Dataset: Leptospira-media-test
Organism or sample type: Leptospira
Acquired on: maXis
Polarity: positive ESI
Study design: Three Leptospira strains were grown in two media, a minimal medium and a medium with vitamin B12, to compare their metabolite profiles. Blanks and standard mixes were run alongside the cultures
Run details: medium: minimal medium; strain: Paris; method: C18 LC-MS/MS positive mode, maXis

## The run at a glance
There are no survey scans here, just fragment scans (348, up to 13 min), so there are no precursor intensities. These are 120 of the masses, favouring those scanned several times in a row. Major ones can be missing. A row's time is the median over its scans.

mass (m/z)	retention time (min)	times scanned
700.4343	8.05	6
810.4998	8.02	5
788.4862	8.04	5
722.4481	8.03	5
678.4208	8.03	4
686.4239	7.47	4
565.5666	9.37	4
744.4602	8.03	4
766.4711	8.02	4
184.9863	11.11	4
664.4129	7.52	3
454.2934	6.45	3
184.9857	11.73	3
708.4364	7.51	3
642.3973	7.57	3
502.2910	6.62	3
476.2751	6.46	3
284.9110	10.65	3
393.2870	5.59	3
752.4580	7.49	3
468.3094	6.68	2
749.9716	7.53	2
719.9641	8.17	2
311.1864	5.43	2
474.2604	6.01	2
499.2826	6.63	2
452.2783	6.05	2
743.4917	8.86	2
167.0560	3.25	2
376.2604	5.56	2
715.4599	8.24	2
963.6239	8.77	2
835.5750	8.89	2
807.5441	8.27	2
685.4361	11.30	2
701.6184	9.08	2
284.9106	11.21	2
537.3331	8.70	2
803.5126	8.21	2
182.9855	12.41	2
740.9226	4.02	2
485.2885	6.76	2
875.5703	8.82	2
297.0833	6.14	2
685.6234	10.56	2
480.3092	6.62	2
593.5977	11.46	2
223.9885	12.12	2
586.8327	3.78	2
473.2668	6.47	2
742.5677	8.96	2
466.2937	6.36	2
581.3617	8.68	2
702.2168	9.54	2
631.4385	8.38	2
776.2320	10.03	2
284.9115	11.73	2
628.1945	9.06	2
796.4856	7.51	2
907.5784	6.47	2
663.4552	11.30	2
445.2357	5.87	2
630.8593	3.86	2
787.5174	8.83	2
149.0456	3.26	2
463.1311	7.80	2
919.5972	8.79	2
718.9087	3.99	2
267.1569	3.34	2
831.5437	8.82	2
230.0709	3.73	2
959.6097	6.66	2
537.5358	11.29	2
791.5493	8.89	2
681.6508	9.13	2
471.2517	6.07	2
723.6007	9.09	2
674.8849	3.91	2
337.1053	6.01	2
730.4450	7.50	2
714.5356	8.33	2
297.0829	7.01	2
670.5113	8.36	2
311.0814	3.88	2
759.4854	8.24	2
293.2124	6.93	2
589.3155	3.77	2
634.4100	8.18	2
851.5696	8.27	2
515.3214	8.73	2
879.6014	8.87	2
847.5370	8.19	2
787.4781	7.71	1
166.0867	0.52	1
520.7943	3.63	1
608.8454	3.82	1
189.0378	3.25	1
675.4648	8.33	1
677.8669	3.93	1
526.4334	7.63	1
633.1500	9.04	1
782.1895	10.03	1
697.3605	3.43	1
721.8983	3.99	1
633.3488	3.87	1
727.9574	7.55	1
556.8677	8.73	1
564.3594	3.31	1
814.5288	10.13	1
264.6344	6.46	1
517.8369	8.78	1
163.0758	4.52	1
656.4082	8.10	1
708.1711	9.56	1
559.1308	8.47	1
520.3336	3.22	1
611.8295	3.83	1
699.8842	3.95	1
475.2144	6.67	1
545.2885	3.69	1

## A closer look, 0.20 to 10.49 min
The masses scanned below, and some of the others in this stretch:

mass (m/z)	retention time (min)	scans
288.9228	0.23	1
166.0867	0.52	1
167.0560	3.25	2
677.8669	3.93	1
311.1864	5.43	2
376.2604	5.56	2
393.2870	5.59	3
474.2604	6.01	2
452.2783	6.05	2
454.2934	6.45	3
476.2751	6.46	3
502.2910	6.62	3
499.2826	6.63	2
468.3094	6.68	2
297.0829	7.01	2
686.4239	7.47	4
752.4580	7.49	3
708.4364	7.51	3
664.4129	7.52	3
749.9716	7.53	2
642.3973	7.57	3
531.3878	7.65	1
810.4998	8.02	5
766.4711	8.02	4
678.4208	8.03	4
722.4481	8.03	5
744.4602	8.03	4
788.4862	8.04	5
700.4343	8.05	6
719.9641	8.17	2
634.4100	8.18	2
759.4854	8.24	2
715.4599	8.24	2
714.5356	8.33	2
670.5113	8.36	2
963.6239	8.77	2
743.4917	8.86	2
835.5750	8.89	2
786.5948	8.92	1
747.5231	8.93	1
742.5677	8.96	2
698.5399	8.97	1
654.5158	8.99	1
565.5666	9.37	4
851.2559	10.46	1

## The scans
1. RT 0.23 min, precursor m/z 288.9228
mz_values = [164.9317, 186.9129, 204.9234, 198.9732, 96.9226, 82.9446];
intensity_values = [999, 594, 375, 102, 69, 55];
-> Reads as inorganic or metal-containing ion. Estimated probability 0.80.

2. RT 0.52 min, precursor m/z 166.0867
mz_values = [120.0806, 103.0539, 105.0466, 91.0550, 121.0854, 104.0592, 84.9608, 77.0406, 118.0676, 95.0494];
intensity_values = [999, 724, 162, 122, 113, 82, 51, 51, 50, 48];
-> Likely Phenylalanine, NC(Cc1ccccc1)C(=O)O (C9H11NO2, [M+H]+). Estimated probability 0.90. Likely class: Carboxylic acids and derivatives.
Fragment ions: 120.0806 = C8H10N+ phenylalanine immonium; 103.0539 = C8H7+ (CH5NO2 lost); 95.0494 = C6H7O+ (C3H5NO lost); 91.0550 = C7H7+ benzyl/tropylium
Ranked candidates for C9H11NO2 [M+H]+: Phenylalanine, NC(Cc1ccccc1)C(=O)O (0.90); other (0.10)

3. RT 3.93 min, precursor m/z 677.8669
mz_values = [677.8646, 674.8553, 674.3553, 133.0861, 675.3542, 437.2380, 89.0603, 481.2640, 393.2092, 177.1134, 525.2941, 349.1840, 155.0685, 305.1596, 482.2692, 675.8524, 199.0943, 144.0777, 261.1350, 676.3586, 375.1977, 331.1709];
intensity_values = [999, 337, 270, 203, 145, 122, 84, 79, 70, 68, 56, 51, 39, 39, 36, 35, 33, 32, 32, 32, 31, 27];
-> Low-mass fragments fit 133.0861 C6H13O3+, 89.0603 C4H9O2+.

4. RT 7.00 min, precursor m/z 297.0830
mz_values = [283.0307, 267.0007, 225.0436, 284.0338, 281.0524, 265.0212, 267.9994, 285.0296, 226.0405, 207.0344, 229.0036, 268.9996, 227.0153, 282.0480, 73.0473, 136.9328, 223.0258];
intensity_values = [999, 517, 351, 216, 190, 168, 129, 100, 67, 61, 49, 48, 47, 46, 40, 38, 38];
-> Reads as siloxane background ion. This scan alone may not settle the call. Estimated probability 0.93.

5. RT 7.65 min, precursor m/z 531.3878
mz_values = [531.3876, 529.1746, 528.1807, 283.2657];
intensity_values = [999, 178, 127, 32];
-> Composition C27H56NaO8+; not identified further. This ion alone may not settle the call.

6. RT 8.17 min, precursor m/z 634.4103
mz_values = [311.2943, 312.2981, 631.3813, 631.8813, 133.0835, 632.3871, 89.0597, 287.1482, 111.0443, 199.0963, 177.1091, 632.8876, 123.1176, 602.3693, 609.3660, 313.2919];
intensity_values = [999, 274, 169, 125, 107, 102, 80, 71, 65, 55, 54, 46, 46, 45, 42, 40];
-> Low-mass fragments fit 111.0443 C6H7O2+, 89.0597 C4H9O2+.

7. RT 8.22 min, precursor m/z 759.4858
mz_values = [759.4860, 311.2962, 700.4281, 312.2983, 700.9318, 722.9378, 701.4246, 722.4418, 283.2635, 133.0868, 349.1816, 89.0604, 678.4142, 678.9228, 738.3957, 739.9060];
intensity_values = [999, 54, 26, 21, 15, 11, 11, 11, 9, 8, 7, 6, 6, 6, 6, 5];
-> Low-mass fragments fit 133.0868 C6H13O3+, 89.0604 C4H9O2+.

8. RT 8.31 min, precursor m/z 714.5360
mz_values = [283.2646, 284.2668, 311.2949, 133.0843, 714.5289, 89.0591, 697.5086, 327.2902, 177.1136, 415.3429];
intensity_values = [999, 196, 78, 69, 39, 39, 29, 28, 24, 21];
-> [M+NH4]+ of C36H72O12; probably CCCCCCCCCCCCCCCC(=O)OCCOCCOCCOCCOCCOCCOCCOCCOCCOCCO or a near isomer. Estimated probability 0.73. Likely class: Fatty Acyls.
Fragment ions: 714.5289 = precursor; 311.2949 = C20H39O2+; 283.2646 = C18H35O2+

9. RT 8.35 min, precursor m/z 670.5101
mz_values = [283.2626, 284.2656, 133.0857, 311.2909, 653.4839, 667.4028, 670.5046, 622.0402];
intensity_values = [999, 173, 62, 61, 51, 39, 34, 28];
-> [M+NH4]+ of C34H68O11; probably CCCCCCCCCCCCCCCC(=O)OCCOCCOCCOCCOCCOCCOCCOCCOCCO or a near isomer. Estimated probability 0.70. Likely class: Fatty Acyls.
Fragment ions: 670.5046 = precursor; 653.4839 = C34H69O11+ (NH3 lost); 283.2626 = C18H35O2+; 133.0857 = C6H13O3+

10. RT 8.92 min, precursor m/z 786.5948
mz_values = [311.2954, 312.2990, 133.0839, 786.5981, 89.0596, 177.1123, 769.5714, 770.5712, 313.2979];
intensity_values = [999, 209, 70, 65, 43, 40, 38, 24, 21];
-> [M+NH4]+ of C40H80O13; a weak lead is CCCCCCCCCCCCCCCCCC(=O)OCCOCCOCCOCCOCCOCCOCCOCCOCCOCCOCCO or something close to it. Estimated probability 0.68. Likely class: Fatty Acyls.
Fragment ions: 786.5981 = precursor; 311.2954 = C20H39O2+; 89.0596 = C4H9O2+

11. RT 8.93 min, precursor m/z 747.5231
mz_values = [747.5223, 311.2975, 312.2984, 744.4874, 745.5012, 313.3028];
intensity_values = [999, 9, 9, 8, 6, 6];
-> Ion formula probably C38H76NaO12+. This scan alone may not settle the call.

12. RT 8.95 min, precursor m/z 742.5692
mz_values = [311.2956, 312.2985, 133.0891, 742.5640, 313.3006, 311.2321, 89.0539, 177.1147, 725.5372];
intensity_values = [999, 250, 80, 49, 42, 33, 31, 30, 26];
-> [M+NH4]+ of C38H76O12; a weak lead is CCCCCCCCCCCCCCCCCC(=O)OCCOCCOCCOCCOCCOCCOCCOCCOCCOCCO or something close to it. Estimated probability 0.69. Likely class: Fatty Acyls.
Fragment ions: 742.5640 = precursor; 311.2956 = C20H39O2+

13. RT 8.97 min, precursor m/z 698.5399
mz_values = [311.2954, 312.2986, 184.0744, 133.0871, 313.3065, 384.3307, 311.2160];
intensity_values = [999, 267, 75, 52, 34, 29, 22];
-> [M+NH4]+ of C36H72O11; a weak lead is CCCCCCCCCCCCCCCCCC(=O)OCCOCCOCCOCCOCCOCCOCCOCCOCCO or something close to it. Estimated probability 0.69. Likely class: Fatty Acyls.
Fragment ions: 311.2954 = C20H39O2+

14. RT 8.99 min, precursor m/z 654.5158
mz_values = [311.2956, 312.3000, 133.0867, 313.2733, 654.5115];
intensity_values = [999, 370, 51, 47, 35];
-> [M+NH4]+ of C34H68O10; probably CCCCCCCCCCCCCCCCCC(=O)OCCOCCOCCOCCOCCOCCOCCOCCO or a near isomer. Estimated probability 0.73. Likely class: Fatty Acyls.
Fragment ions: 654.5115 = precursor; 313.2733 = C19H37O3+; 311.2956 = C20H39O2+

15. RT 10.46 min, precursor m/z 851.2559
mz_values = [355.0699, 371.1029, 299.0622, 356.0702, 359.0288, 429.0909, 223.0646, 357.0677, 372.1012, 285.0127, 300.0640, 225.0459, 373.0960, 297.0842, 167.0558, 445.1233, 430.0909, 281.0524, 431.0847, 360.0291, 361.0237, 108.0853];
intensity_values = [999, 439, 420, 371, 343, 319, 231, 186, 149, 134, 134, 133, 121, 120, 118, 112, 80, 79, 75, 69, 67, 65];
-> Reads as siloxane background ion. Estimated probability 0.95.

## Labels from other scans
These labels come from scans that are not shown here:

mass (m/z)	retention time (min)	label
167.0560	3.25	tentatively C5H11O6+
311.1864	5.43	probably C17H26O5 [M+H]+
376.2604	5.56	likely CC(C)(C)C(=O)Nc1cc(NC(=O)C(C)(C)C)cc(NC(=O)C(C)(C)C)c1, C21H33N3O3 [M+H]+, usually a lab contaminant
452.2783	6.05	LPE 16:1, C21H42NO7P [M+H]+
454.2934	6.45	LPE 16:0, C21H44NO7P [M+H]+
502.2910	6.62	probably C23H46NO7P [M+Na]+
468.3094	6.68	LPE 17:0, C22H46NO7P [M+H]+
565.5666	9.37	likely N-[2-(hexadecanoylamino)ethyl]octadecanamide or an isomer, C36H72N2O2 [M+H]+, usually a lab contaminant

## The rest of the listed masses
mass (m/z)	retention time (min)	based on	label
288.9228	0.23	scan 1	probably an inorganic or metal-containing ion
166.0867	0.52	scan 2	likely Phenylalanine, C9H11NO2 [M+H]+
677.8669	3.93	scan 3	unlabelled
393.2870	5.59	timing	probably [M+NH4]+ of the molecule that gives 376.2604 (C21H33N3O3), usually a lab contaminant
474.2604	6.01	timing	probably [M+Na]+ of the molecule that gives 452.2783 (LPE 16:1)
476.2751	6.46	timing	probably [M+Na]+ of the molecule that gives 454.2934 (LPE 16:0)
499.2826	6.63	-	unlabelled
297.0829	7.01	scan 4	probably a siloxane background ion
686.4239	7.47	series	probably an ethoxylated polymer, one of a series 44.026 Da apart in neutral mass
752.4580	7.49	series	probably an ethoxylated polymer, one of a series 44.026 Da apart in neutral mass
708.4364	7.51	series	probably an ethoxylated polymer, one of a series 44.026 Da apart in neutral mass
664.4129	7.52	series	probably an ethoxylated polymer, one of a series 44.026 Da apart in neutral mass
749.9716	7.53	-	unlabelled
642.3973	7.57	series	probably an ethoxylated polymer, one of a series 44.026 Da apart in neutral mass
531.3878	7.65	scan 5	probably C27H56NaO8+
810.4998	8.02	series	probably an ethoxylated polymer, one of a series 44.026 Da apart in neutral mass
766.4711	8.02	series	probably an ethoxylated polymer, one of a series 44.026 Da apart in neutral mass
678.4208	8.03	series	probably an ethoxylated polymer, one of a series 44.026 Da apart in neutral mass
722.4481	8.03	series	probably an ethoxylated polymer, one of a series 44.026 Da apart in neutral mass
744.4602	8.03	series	probably an ethoxylated polymer, one of a series 44.026 Da apart in neutral mass
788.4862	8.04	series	probably an ethoxylated polymer, one of a series 44.026 Da apart in neutral mass
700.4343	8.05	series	probably an ethoxylated polymer, one of a series 44.026 Da apart in neutral mass
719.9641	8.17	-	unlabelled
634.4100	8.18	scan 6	unlabelled
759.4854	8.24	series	probably an ethoxylated polymer, one of a series 44.026 Da apart in neutral mass
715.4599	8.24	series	probably an ethoxylated polymer, one of a series 44.026 Da apart in neutral mass
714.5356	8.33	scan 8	likely CCCCCCCCCCCCCCCC(=O)OCCOCCOCCOCCOCCOCCOCCOCCOCCOCCO or an isomer, C36H72O12 [M+NH4]+, usually a lab contaminant
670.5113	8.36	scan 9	likely CCCCCCCCCCCCCCCC(=O)OCCOCCOCCOCCOCCOCCOCCOCCOCCO or an isomer, C34H68O11 [M+NH4]+, usually a lab contaminant
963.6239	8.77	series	probably an ethoxylated polymer, one of a series 44.026 Da apart in neutral mass
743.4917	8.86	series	probably an ethoxylated polymer, one of a series 44.026 Da apart in neutral mass
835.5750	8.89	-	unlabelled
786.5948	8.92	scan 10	tentatively CCCCCCCCCCCCCCCCCC(=O)OCCOCCOCCOCCOCCOCCOCCOCCOCCOCCOCCO or an isomer, C40H80O13 [M+NH4]+, usually a lab contaminant
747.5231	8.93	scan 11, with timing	probably [M+Na]+ of the molecule that gives 742.5677 (C38H76O12), usually a lab contaminant
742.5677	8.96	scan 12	tentatively CCCCCCCCCCCCCCCCCC(=O)OCCOCCOCCOCCOCCOCCOCCOCCOCCOCCO or an isomer, C38H76O12 [M+NH4]+, usually a lab contaminant
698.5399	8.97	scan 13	tentatively CCCCCCCCCCCCCCCCCC(=O)OCCOCCOCCOCCOCCOCCOCCOCCOCCO or an isomer, C36H72O11 [M+NH4]+, usually a lab contaminant
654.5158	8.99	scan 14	likely CCCCCCCCCCCCCCCCCC(=O)OCCOCCOCCOCCOCCOCCOCCOCCO or an isomer, C34H68O10 [M+NH4]+, usually a lab contaminant
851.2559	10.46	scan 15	probably a siloxane background ion

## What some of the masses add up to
- At 5.56 min, 2 masses probably come from one molecule, likely CC(C)(C)C(=O)Nc1cc(NC(=O)C(C)(C)C)cc(NC(=O)C(C)(C)C)c1 (C21H33N3O3), usually a lab contaminant: 376.2604 [M+H]+ and 393.2870 [M+NH4]+.
- At 6.05 min, 2 masses probably come from one molecule, LPE 16:1 (C21H42NO7P): 452.2783 [M+H]+ and 474.2604 [M+Na]+.
- At 6.45 min, 2 masses probably come from one molecule, LPE 16:0 (C21H44NO7P): 454.2934 [M+H]+ and 476.2751 [M+Na]+.
- At 8.96 min, 2 masses probably come from one molecule, tentatively CCCCCCCCCCCCCCCCCC(=O)OCCOCCOCCOCCOCCOCCOCCOCCOCCOCCO or an isomer (C38H76O12), usually a lab contaminant: 742.5677 [M+NH4]+ and 747.5231 [M+Na]+.